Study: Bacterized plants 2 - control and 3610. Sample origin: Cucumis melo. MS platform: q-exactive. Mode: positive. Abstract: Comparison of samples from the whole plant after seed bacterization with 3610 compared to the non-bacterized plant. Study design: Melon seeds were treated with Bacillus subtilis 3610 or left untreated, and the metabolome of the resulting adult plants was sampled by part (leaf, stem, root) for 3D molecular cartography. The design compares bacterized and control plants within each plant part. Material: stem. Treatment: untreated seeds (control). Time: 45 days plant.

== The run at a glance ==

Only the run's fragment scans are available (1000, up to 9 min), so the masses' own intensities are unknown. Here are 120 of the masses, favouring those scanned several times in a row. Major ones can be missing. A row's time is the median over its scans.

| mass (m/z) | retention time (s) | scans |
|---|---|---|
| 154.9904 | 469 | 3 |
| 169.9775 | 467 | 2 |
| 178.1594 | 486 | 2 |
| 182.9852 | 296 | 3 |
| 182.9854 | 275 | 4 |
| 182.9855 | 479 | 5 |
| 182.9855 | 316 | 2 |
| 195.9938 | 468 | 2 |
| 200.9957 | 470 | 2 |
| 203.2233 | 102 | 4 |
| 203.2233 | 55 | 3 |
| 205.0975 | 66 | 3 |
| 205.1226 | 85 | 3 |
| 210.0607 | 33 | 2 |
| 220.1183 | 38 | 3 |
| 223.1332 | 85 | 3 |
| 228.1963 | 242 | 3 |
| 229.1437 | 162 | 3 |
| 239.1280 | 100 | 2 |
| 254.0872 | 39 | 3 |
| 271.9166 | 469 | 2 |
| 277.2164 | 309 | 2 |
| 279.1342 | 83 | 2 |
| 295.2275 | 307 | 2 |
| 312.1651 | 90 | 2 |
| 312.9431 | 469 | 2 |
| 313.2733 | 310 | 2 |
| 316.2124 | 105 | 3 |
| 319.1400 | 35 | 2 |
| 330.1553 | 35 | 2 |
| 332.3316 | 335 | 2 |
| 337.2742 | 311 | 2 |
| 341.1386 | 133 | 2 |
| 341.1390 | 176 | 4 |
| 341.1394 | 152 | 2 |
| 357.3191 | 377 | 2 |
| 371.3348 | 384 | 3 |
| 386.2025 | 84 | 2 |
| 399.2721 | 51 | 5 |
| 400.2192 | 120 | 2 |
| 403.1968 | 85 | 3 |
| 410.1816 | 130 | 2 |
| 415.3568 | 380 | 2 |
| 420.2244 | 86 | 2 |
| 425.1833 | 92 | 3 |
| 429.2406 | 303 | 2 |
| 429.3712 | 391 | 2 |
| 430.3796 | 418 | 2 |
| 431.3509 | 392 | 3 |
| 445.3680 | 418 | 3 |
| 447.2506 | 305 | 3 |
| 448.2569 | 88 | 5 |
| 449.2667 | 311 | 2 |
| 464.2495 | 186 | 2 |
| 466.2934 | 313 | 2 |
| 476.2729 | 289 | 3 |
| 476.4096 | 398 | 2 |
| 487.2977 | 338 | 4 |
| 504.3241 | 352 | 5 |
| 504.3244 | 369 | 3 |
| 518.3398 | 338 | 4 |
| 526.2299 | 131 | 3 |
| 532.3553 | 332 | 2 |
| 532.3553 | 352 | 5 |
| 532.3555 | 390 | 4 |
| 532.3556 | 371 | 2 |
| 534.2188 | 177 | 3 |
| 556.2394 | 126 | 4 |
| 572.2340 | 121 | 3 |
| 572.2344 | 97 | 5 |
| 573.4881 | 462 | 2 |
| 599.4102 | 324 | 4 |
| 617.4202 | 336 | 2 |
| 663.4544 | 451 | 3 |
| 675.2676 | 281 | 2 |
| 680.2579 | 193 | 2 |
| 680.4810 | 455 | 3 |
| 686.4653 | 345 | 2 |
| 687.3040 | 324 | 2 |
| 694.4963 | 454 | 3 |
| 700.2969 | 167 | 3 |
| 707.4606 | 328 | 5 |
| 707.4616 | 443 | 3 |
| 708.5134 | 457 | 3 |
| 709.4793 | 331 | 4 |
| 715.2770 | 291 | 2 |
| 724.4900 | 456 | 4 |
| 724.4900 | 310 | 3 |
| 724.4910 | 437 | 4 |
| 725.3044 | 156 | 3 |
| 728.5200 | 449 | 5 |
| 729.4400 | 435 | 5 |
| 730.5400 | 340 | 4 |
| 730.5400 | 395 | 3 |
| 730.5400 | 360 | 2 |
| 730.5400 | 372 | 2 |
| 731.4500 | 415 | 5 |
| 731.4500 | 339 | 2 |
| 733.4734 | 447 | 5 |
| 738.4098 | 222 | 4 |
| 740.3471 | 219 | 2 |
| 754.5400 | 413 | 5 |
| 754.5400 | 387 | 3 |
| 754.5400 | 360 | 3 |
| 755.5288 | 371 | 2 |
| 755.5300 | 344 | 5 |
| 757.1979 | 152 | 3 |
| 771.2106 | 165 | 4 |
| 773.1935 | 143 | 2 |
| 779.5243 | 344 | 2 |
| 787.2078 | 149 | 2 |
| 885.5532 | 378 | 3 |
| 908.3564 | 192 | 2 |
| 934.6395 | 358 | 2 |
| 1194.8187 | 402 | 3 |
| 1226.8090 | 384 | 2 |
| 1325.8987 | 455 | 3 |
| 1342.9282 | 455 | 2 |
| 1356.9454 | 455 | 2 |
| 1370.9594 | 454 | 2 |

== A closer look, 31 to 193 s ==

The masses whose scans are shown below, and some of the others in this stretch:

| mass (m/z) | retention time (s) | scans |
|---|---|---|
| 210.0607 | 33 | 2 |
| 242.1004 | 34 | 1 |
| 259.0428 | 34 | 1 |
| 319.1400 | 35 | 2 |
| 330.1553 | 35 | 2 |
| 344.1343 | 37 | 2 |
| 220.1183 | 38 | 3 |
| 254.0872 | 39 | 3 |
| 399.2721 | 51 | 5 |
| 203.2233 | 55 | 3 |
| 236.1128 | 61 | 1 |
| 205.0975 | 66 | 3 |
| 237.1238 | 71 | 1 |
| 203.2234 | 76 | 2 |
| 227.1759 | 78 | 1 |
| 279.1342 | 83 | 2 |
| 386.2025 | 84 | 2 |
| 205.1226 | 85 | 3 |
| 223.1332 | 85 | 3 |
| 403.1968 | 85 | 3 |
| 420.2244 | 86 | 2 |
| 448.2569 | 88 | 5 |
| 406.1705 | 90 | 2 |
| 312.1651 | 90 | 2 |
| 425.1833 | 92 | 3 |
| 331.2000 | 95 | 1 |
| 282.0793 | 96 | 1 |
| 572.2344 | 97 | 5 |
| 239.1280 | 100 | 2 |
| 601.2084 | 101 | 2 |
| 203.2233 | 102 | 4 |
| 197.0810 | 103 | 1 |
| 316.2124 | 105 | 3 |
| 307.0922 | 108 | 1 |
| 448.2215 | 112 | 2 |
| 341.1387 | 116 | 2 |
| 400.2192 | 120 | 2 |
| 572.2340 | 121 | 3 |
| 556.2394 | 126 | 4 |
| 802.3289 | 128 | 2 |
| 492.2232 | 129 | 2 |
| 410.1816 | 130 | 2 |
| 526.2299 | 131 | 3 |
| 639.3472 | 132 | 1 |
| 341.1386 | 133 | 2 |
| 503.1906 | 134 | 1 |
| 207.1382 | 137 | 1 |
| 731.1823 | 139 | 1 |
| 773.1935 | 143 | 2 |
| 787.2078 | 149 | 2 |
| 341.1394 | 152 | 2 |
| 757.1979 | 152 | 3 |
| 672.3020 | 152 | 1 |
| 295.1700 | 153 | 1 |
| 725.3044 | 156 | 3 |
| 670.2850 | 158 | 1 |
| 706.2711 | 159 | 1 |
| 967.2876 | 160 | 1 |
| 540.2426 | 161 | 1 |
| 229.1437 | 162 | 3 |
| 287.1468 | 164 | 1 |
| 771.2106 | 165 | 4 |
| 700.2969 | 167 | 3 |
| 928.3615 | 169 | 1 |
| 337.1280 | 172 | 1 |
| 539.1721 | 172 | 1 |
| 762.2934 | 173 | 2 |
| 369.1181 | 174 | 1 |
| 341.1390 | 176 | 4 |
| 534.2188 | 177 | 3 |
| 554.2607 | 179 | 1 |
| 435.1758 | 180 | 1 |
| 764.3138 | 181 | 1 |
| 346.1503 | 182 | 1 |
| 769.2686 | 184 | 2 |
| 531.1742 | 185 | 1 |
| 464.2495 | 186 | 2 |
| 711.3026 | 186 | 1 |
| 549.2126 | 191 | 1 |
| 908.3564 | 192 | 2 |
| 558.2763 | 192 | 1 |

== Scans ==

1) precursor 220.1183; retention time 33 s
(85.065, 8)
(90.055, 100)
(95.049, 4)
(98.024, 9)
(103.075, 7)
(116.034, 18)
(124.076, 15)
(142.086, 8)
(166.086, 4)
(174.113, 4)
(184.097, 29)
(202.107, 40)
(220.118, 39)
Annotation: C9H17NO5, seen as [M+H]+. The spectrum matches pantothenic acid, CC(C)(CO)C(O)C(=O)NCCC(=O)O (MSI level 2).
Fragment ions: m/z 220.118 precursor | m/z 202.107 C9H16NO4+ loss of H2O | m/z 184.097 C9H14NO3+ loss of 2 H2O | m/z 174.113 C8H16NO3+ loss of CH2O2 | m/z 166.086 C9H12NO2+ loss of 3 H2O | m/z 142.086 C7H12NO2+ loss of C2H6O3 | m/z 124.076 C7H10NO+ | m/z 116.034 C4H6NO3+ (piece *C(=O)NCCC(=O)O) | m/z 103.075 C5H11O2+ (piece *C(O)C(C)(C)CO) | m/z 98.024 C4H4NO2+ | m/z 95.049 C6H7O+ | m/z 90.055 C3H8NO2+ | m/z 85.065 C5H9O+

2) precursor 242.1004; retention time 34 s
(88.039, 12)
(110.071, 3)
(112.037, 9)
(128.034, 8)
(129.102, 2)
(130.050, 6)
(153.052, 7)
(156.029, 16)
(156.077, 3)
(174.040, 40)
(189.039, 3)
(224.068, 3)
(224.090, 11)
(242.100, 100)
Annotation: Appears at about the same time as scan 1, and the two masses fit one molecule, C9H17NO5, as [M+H]+ there and [M+Na]+ here. That would make the ion C9H17NNaO5+.

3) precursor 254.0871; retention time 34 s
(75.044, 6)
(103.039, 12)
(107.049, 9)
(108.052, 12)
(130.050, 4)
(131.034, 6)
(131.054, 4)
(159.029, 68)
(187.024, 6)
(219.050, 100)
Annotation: Likely formula C8H12O8 ([M+NH4]+, ion C8H16NO8+). (p = 0.99).
Candidates for C8H12O8 [M+NH4]+, with the chance of each: 13% COC(=O)C(O)C(O)(C(=O)OC)C(=O)OC (in silico) | 9% COC(=O)C(O)C(O)(CC(=O)O)C(=O)OC | 78% other
Fragment ions: m/z 219.050 C8H11O7+ loss of H2O + NH3 | m/z 187.024 C7H7O6+ | m/z 159.029 C6H7O5+ | m/z 131.034 C5H7O4+ | m/z 107.049 C7H7O+ | m/z 103.039 C4H7O3+ | m/z 75.044 C3H7O2+

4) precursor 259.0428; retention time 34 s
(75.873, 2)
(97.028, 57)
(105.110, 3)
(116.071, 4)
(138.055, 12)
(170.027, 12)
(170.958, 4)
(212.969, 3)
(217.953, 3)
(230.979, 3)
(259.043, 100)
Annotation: Appears at about the same time as scan 3, and the two masses fit one molecule, C8H12O8, as [M+NH4]+ there and [M+Na]+ here. That would make the ion C8H12NaO8+.
Fragment ions: m/z 259.043 precursor | m/z 97.028 C5H5O2+

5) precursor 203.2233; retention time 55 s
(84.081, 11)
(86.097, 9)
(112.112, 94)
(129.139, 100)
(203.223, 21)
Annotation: C10H26N4, seen as [M+H]+; assigned to Spermine, NCCCNCCCCNCCCN. (p = 0.92).
Candidates for C10H26N4 [M+H]+, with the chance of each: 92% Spermine, NCCCNCCCCNCCCN | 8% other
Fragment ions: m/z 203.223 precursor | m/z 129.139 C7H17N2+ (piece *CCCCNCCCN) | m/z 86.097 C5H12N+ | m/z 84.081 C5H10N+

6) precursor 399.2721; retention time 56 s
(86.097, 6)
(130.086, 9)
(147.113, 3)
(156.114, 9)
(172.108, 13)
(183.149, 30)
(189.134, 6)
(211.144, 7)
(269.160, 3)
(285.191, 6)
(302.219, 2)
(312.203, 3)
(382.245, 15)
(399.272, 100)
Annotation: Likely formula C18H34N6O4 ([M+H]+, ion C18H35N6O4+). (p = 0.99).
Fragment ions: m/z 399.272 precursor | m/z 382.245 C18H32N5O4+ loss of NH3 | m/z 312.203 C14H26N5O3+ loss of C4H9NO | m/z 302.219 C13H28N5O3+ loss of C5H7NO | m/z 285.191 C13H25N4O3+ | m/z 269.160 C12H21N4O3+ | m/z 211.144 C11H19N2O2+ | m/z 189.134 C7H17N4O2+ | m/z 183.149 C10H19N2O+ | m/z 172.108 C7H14N3O2+ | m/z 156.114 C7H14N3O+ | m/z 147.113 C6H15N2O2+ | m/z 130.086 C6H12NO2+ | m/z 86.097 C5H12N+

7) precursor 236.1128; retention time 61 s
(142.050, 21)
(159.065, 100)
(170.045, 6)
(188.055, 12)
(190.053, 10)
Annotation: Ion formula C9H18NO6+; adduct and structure open. (p = 1.00).
Fragment ions: m/z 188.055 C7H10NO5+ | m/z 170.045 C7H8NO4+ | m/z 159.065 C7H11O4+ loss of C2H7NO2

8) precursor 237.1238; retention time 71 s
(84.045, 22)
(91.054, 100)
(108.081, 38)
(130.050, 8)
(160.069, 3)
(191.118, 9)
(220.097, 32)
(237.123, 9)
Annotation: Likely formula C12H16N2O3 ([M+H]+, ion C12H17N2O3+). (p = 0.99).
Candidates for C12H16N2O3 [M+H]+, with the chance of each: 22% 2-amino-5-(benzylamino)-5-oxopentanoic acid, NC(CCC(=O)NCc1ccccc1)C(=O)O (in silico) | 78% other
Fragment ions: m/z 237.123 precursor | m/z 220.097 C12H14NO3+ loss of NH3 | m/z 191.118 C11H15N2O+ loss of CH2O2 | m/z 130.050 C5H8NO3+ | m/z 108.081 C7H10N+ | m/z 91.054 C7H7+ | m/z 84.045 C4H6NO+

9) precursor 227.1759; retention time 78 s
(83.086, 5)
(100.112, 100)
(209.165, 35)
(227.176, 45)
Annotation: Tentatively 1,8-diazacyclotetradecane-2,7-dione, O=C1CCCCC(=O)NCCCCCCN1 (C12H22N2O2, [M+H]+). (p = 0.65).
Candidates for C12H22N2O2 [M+H]+, with the chance of each: 65% 1,8-diazacyclotetradecane-2,7-dione, O=C1CCCCC(=O)NCCCCCCN1 | 35% other
Fragment ions: m/z 227.176 precursor | m/z 209.165 C12H21N2O+ loss of H2O | m/z 100.112 C6H14N+ | m/z 83.086 C6H11+

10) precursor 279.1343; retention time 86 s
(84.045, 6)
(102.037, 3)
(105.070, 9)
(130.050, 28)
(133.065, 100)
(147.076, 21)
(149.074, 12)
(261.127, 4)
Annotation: Likely formula C14H18N2O4 ([M+H]+, ion C14H19N2O4+). (p = 0.98). Likely class: Carboxylic acids and derivatives.
Candidates for C14H18N2O4 [M+H]+, with the chance of each: 8% NC(=O)CCC(NCC=Cc1ccc(O)cc1)C(=O)O (in silico) | 5% NC(CCC(=O)NC1CCOc2ccccc21)C(=O)O (in silico) | 87% other
Fragment ions: m/z 147.076 C5H11N2O3+ | m/z 133.065 C9H9O+ | m/z 130.050 C5H8NO3+ | m/z 105.070 C8H9+ | m/z 84.045 C4H6NO+

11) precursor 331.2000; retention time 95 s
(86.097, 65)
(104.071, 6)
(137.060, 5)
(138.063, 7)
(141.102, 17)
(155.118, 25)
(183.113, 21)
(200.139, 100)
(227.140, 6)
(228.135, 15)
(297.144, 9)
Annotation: By mass alone: 155.118 C8H15N2O+, 141.102 C7H13N2O+, 104.071 C4H10NO2+, 86.097 C5H12N+. Formula: undetermined. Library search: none.

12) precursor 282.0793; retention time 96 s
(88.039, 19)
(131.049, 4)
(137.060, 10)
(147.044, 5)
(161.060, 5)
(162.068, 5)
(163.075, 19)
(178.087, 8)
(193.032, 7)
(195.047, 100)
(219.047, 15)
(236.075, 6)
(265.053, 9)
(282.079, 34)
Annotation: Best ion formula, uncertain: C13H16NO4S+. (p = 0.74).
Fragment ions: m/z 282.079 precursor | m/z 265.053 C13H13O4S+ loss of NH3 | m/z 236.075 C12H14NO2S+ loss of CH2O2 | m/z 219.047 C12H11O2S+ loss of CH5NO2 | m/z 195.047 C10H11O2S+ loss of C3H5NO2 | m/z 193.032 C10H9O2S+ loss of C3H7NO2 | m/z 178.087 C10H12NO2+ | m/z 163.075 C10H11O2+ | m/z 161.060 C10H9O2+ | m/z 147.044 C9H7O2+ | m/z 137.060 C8H9O2+ | m/z 131.049 C9H7O+ | m/z 88.039 C3H6NO2+

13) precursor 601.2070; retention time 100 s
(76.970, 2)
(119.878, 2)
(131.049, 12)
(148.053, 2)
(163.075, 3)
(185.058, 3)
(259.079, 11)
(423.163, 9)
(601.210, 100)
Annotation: Likely formula C25H38O15 ([M+Na]+, ion C25H38NaO15+). (p = 0.76).
Fragment ions: m/z 601.210 precursor | m/z 423.163 C19H28NaO9+ | m/z 259.079 C9H16NaO7+ | m/z 185.058 C10H10NaO2+ | m/z 163.075 C10H11O2+ | m/z 148.053 C9H8O2+• | m/z 131.049 C9H7O+

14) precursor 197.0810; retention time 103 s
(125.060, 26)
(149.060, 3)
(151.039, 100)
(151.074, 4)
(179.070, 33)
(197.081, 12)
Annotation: Tentatively beta-Hydroxypropiovanillone, COc1cc(C(=O)CCO)ccc1O (C10H12O4, [M+H]+). (p = 0.59).
Candidates for C10H12O4 [M+H]+, with the chance of each: 59% beta-Hydroxypropiovanillone, COc1cc(C(=O)CCO)ccc1O | 3% 3-hydroxy-1-(3-hydroxy-4-methoxyphenyl)propan-1-one, COc1ccc(C(=O)CCO)cc1O | 38% other
Fragment ions: m/z 197.081 precursor | m/z 179.070 C10H11O3+ loss of H2O | m/z 151.039 C8H7O3+ loss of C2H6O | m/z 125.060 C7H9O2+ loss of C3H4O2

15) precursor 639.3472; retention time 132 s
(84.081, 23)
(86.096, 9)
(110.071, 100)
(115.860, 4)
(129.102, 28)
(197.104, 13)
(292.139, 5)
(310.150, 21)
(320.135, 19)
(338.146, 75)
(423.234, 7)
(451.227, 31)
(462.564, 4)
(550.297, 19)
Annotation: By mass alone: 129.102 C6H13N2O+, 110.071 C5H8N3+, 86.096 C5H12N+, 84.081 C5H10N+. Formula: undetermined. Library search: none.

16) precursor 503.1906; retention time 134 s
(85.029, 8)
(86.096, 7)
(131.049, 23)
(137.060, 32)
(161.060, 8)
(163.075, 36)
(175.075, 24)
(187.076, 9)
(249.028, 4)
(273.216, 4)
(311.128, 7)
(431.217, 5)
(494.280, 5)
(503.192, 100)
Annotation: By mass alone: 86.096 C5H12N+, 85.029 C4H5O2+. Ranked ion formulas (unconfirmed): C18H35N2O12S+, score 0.08. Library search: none.

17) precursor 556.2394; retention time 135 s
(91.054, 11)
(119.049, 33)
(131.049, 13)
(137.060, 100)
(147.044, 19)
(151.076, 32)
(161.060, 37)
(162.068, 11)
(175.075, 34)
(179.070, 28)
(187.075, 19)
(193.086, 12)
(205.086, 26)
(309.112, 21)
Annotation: [M+NH4]+ of C26H34O12; a weak lead is COc1cc(C(OC2OC(CO)C(O)C(O)C2O)C(CO)Oc2ccc(C=CCO)cc2OC)ccc1O or something close to it. (p = 0.53).
Fragment ions: m/z 205.086 C12H13O3+ | m/z 193.086 C11H13O3+ | m/z 187.075 C12H11O2+ | m/z 179.070 C10H11O3+ | m/z 175.075 C11H11O2+ | m/z 162.068 C10H10O2+• | m/z 161.060 C10H9O2+ | m/z 151.076 C9H11O2+ | m/z 147.044 C9H7O2+ | m/z 137.060 C8H9O2+ | m/z 131.049 C9H7O+ | m/z 119.049 C8H7O+ | m/z 91.054 C7H7+

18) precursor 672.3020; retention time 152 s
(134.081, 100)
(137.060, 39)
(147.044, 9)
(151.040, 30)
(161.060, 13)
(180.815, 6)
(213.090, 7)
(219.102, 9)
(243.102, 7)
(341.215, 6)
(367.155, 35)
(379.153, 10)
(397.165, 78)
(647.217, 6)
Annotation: By mass alone: 137.060 C8H9O2+, 134.081 C5H12NO3+. Ranked ion formulas (unconfirmed): C35H46NO12+, score 0.46. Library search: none.

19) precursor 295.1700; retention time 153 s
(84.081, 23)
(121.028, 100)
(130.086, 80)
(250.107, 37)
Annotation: By mass alone: 130.086 C6H12NO2+, 84.081 C5H10N+. Formula: undetermined. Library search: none.

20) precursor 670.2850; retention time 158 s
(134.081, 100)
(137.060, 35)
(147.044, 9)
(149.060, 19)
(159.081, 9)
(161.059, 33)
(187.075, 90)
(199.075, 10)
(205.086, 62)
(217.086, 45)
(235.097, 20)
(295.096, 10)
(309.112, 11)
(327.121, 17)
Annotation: By mass alone: 134.081 C5H12NO3+. Formula: undetermined. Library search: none.

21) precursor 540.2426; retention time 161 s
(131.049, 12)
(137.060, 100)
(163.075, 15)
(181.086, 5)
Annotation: Best ion formula, uncertain: C26H38NO11+. (p = 0.68).
Fragment ions: m/z 181.086 C10H13O3+ | m/z 163.075 C10H11O2+ | m/z 137.060 C8H9O2+ | m/z 131.049 C9H7O+

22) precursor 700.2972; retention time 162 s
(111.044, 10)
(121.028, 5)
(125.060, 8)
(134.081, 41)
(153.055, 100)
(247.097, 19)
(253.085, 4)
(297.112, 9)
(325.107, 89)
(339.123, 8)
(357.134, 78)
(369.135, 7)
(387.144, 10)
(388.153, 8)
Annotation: By mass alone: 153.055 C8H9O3+, 134.081 C5H12NO3+, 125.060 C7H9O2+, 111.044 C6H7O2+. Ranked ion formulas (unconfirmed): C36H46NO13+, score 0.44. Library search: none.

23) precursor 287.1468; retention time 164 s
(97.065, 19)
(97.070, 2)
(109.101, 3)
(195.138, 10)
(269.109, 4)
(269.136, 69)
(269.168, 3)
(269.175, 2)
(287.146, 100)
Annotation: Best ion formula, uncertain: C12H24NaO6+. (p = 0.73).
Candidates for C12H24O6 [M+Na]+, with the chance of each: 19% cyclododecane-1,1,2,2,3,3-hexol, OC1(O)CCCCCCCCCC(O)(O)C1(O)O | 6% cyclododecane-1,2,5,6,9,10-hexol, OC1CCC(O)C(O)CCC(O)C(O)CCC1O | 75% other
Fragment ions: m/z 287.146 precursor | m/z 269.136 C12H22NaO5+ loss of H2O | m/z 195.138 C12H19O2+ | m/z 97.065 C6H9O+

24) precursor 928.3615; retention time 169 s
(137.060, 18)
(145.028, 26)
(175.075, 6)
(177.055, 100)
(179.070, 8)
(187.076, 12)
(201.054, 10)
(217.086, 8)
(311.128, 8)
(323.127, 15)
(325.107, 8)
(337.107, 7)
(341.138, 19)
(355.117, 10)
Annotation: Likely formula C46H54O19 ([M+NH4]+, ion C46H58NO19+). (p = 0.77).
Fragment ions: m/z 355.117 C20H19O6+ | m/z 341.138 C20H21O5+ | m/z 337.107 C20H17O5+ | m/z 325.107 C19H17O5+ | m/z 323.127 C20H19O4+ | m/z 311.128 C19H19O4+ | m/z 217.086 C13H13O3+ | m/z 201.054 C12H9O3+ | m/z 187.076 C12H11O2+ | m/z 179.070 C10H11O3+ | m/z 177.055 C10H9O3+ | m/z 175.075 C11H11O2+ | m/z 145.028 C9H5O2+ | m/z 137.060 C8H9O2+

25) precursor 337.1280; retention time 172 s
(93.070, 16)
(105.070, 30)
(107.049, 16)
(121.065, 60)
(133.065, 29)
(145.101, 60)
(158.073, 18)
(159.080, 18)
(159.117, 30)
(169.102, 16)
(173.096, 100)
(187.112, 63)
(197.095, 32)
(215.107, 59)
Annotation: Likely formula C17H20O7 ([M+H]+, ion C17H21O7+). (p = 0.81).
Fragment ions: m/z 215.107 C14H15O2+ | m/z 197.095 C14H13O+ | m/z 187.112 C13H15O+ | m/z 173.096 C12H13O+ | m/z 169.102 C13H13+ | m/z 159.117 C12H15+ | m/z 159.080 C11H11O+ | m/z 158.073 C11H10O+• | m/z 145.101 C11H13+ | m/z 133.065 C9H9O+ | m/z 121.065 C8H9O+ | m/z 107.049 C7H7O+ | m/z 105.070 C8H9+ | m/z 93.070 C7H9+

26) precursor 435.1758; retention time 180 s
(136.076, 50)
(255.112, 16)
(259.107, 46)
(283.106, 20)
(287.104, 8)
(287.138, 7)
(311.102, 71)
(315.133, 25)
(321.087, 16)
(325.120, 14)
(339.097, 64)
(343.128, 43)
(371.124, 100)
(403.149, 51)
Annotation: Likely formula C21H26N2O8 ([M+H]+, ion C21H27N2O8+). (p = 0.80).
Fragment ions: m/z 403.149 C20H23N2O7+ loss of CH4O | m/z 371.124 C19H19N2O6+ | m/z 343.128 C18H19N2O5+ loss of C3H8O3 | m/z 339.097 C18H15N2O5+ | m/z 325.120 C18H17N2O4+ | m/z 321.087 C18H13N2O4+ | m/z 315.133 C17H19N2O4+ | m/z 287.138 C16H19N2O3+ | m/z 287.104 C15H15N2O4+ | m/z 283.106 C13H17NO6+• | m/z 259.107 C14H15N2O3+ | m/z 255.112 C15H15N2O2+ | m/z 136.076 C8H10NO+

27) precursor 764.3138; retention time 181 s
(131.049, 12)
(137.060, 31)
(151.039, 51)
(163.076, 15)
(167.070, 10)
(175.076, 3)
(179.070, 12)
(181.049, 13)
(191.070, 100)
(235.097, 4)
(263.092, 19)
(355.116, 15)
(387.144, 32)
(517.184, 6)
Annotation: [M+NH4]+ of C37H46O16; a weak lead is COc1cc(C2OC(c3cc(OC)c(OC(CO)C(O)c4ccc(OC5OC(CO)C(O)C(O)C5O)c(OC)c4)c(OC)c3)C3COCC23)ccc1O or something close to it. (p = 0.52).
Fragment ions: m/z 387.144 C21H23O7+ | m/z 355.116 C20H19O6+ | m/z 263.092 C14H15O5+ | m/z 191.070 C11H11O3+ | m/z 181.049 C9H9O4+ | m/z 179.070 C10H11O3+ | m/z 167.070 C9H11O3+ | m/z 163.076 C10H11O2+ | m/z 151.039 C8H7O3+ | m/z 137.060 C8H9O2+ | m/z 131.049 C9H7O+

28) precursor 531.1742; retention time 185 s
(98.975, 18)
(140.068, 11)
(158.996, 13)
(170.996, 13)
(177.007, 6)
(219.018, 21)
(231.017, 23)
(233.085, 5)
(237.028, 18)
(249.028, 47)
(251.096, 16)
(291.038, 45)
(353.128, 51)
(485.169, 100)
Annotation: Best ion formula, uncertain: C27H28N2NaO8+. This ion alone may not settle the call. (p = 0.60).
Fragment ions: m/z 485.169 C26H26N2NaO6+ loss of CH2O2 | m/z 291.038 C14H8N2NaO4+ | m/z 140.068 C5H11NNaO2+

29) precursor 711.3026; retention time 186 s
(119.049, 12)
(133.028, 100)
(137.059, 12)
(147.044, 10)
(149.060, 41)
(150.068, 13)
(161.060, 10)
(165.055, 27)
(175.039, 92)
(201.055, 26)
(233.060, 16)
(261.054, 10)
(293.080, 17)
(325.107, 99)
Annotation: Ranked ion formulas (unconfirmed): C38H47O13+, score 0.56. Top candidate: [M+H]+ of C38H46O13. Assuming C38H47O13+: fragment formulas: 325.107 C19H17O5+, 293.080 C18H13O4+, 261.054 C17H9O3+, 233.060 C16H9O2+, 201.055 C12H9O3+, 175.039 C10H7O3+, 165.055 C9H9O3+, 161.060 C10H9O2+, 149.060 C9H9O2+, 147.044 C9H7O2+, 137.059 C8H9O2+, 133.028 C8H5O2+, 119.049 C8H7O+. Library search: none.

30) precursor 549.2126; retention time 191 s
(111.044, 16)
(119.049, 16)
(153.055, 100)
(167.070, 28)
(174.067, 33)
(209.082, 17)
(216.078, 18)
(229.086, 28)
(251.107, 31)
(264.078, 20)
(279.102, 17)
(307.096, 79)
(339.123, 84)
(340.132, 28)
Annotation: Best ion formula, uncertain: C31H33O9+. (p = 0.74).
Fragment ions: m/z 340.132 C20H20O5+• | m/z 339.123 C20H19O5+ | m/z 307.096 C19H15O4+ | m/z 279.102 C18H15O3+ | m/z 264.078 C17H12O3+• | m/z 251.107 C17H15O2+ | m/z 229.086 C14H13O3+ | m/z 216.078 C13H12O3+• | m/z 174.067 C11H10O2+• | m/z 167.070 C9H11O3+ | m/z 153.055 C8H9O3+ | m/z 119.049 C8H7O+ | m/z 111.044 C6H7O2+

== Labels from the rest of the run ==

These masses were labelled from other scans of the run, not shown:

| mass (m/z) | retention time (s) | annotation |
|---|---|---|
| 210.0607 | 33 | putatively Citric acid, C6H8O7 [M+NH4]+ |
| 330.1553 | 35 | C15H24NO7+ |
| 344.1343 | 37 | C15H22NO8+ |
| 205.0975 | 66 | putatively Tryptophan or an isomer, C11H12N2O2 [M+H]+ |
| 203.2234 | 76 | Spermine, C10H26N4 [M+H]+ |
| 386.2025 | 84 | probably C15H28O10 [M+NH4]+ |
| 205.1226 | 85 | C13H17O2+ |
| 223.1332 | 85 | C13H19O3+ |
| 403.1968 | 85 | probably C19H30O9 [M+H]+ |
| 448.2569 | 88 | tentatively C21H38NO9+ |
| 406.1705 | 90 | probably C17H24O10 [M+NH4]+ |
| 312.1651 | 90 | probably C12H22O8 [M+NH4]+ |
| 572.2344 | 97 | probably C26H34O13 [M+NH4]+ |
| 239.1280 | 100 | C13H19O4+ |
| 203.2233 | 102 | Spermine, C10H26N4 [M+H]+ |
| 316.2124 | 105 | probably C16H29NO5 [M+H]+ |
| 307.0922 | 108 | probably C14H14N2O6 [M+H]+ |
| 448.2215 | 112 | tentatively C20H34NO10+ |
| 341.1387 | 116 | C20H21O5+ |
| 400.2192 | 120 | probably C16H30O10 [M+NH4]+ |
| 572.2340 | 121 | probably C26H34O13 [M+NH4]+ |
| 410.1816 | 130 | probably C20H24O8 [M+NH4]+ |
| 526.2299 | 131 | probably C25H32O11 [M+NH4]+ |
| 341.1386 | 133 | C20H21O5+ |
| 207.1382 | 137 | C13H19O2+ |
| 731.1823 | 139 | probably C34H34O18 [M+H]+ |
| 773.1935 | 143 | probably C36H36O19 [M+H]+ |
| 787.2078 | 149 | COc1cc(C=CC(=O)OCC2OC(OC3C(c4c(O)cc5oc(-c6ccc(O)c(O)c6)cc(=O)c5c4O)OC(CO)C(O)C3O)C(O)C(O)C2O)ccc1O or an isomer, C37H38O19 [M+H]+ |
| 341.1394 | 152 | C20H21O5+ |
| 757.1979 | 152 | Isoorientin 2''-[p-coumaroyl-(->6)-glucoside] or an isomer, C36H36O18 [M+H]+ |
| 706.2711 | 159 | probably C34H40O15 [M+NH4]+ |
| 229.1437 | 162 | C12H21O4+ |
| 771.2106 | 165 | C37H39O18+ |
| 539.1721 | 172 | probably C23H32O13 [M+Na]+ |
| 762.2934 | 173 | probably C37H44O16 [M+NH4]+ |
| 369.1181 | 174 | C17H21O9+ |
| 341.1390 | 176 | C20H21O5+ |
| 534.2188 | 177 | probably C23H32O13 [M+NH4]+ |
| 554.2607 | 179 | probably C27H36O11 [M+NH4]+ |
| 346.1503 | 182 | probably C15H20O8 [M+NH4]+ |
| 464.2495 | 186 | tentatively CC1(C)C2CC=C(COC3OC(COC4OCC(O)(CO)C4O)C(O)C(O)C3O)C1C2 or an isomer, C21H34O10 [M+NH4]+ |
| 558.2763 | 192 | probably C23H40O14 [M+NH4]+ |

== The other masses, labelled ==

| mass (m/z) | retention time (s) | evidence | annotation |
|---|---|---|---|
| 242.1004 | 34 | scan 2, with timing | probably [M+Na]+ of the molecule that gives 220.1183 (putatively pantothenic acid) |
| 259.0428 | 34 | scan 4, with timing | probably [M+Na]+ of the molecule that gives 254.0872 (C8H12O8) |
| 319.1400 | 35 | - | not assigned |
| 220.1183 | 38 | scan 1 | putatively pantothenic acid, C9H17NO5 [M+H]+ |
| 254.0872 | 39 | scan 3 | probably C8H12O8 [M+NH4]+ |
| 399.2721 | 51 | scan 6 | probably C18H34N6O4 [M+H]+ |
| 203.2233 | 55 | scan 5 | Spermine, C10H26N4 [M+H]+ |
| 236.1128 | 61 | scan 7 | C9H18NO6+ |
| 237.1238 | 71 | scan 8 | probably C12H16N2O3 [M+H]+ |
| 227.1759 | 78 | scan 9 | tentatively 1,8-diazacyclotetradecane-2,7-dione, C12H22N2O2 [M+H]+, usually a lab contaminant |
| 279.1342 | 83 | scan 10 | probably C14H18N2O4 [M+H]+ |
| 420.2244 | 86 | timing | probably [M+NH4]+ of the molecule that gives 403.1968 (C19H30O9) |
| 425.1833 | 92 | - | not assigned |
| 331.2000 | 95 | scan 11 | not assigned |
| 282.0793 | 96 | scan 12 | tentatively C13H16NO4S+ |
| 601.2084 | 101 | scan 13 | probably C25H38O15 [M+Na]+ |
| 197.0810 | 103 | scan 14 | tentatively beta-Hydroxypropiovanillone, C10H12O4 [M+H]+ |
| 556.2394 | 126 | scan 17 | tentatively COc1cc(C(OC2OC(CO)C(O)C(O)C2O)C(CO)Oc2ccc(C=CCO)cc2OC)ccc1O or an isomer, C26H34O12 [M+NH4]+ |
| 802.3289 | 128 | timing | probably [2M+NH4]+ of the molecule that gives 410.1816 (C20H24O8) |
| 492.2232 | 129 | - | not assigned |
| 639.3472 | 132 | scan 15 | not assigned |
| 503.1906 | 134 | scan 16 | not assigned |
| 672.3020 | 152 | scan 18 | not assigned |
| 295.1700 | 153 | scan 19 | not assigned |
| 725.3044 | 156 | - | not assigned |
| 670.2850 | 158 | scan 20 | not assigned |
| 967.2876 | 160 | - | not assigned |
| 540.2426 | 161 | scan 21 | tentatively C26H38NO11+ |
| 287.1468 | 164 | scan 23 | tentatively C12H24NaO6+ |
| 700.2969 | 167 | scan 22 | not assigned |
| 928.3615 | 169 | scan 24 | probably C46H54O19 [M+NH4]+ |
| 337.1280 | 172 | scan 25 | probably C17H20O7 [M+H]+ |
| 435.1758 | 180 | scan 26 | probably C21H26N2O8 [M+H]+ |
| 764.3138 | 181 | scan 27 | tentatively COc1cc(C2OC(c3cc(OC)c(OC(CO)C(O)c4ccc(OC5OC(CO)C(O)C(O)C5O)c(OC)c4)c(OC)c3)C3COCC23)ccc1O or an isomer, C37H46O16 [M+NH4]+ |
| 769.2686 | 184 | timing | probably [M+Na]+ of the molecule that gives 764.3138 (C37H46O16) |
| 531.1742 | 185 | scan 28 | tentatively C27H28N2NaO8+ |
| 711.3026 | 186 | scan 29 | not assigned |
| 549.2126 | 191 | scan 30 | tentatively C31H33O9+ |
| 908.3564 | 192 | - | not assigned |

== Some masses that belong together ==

- At 38 s, 2 masses probably come from one molecule, putatively pantothenic acid (C9H17NO5): 220.1183 [M+H]+ and 242.1004 [M+Na]+.
- At 39 s, 2 masses probably come from one molecule, C8H12O8: 254.0872 [M+NH4]+ and 259.0428 [M+Na]+.
- At 85 s, 2 masses probably come from one molecule, C19H30O9: 403.1968 [M+H]+ and 420.2244 [M+NH4]+.
- At 130 s, 2 masses probably come from one molecule, C20H24O8: 410.1816 [M+NH4]+ and 802.3289 [2M+NH4]+.
- At 181 s, 2 masses probably come from one molecule, tentatively COc1cc(C2OC(c3cc(OC)c(OC(CO)C(O)c4ccc(OC5OC(CO)C(O)C(O)C5O)c(OC)c4)c(OC)c3)C3COCC23)ccc1O or an isomer (C37H46O16): 764.3138 [M+NH4]+ and 769.2686 [M+Na]+.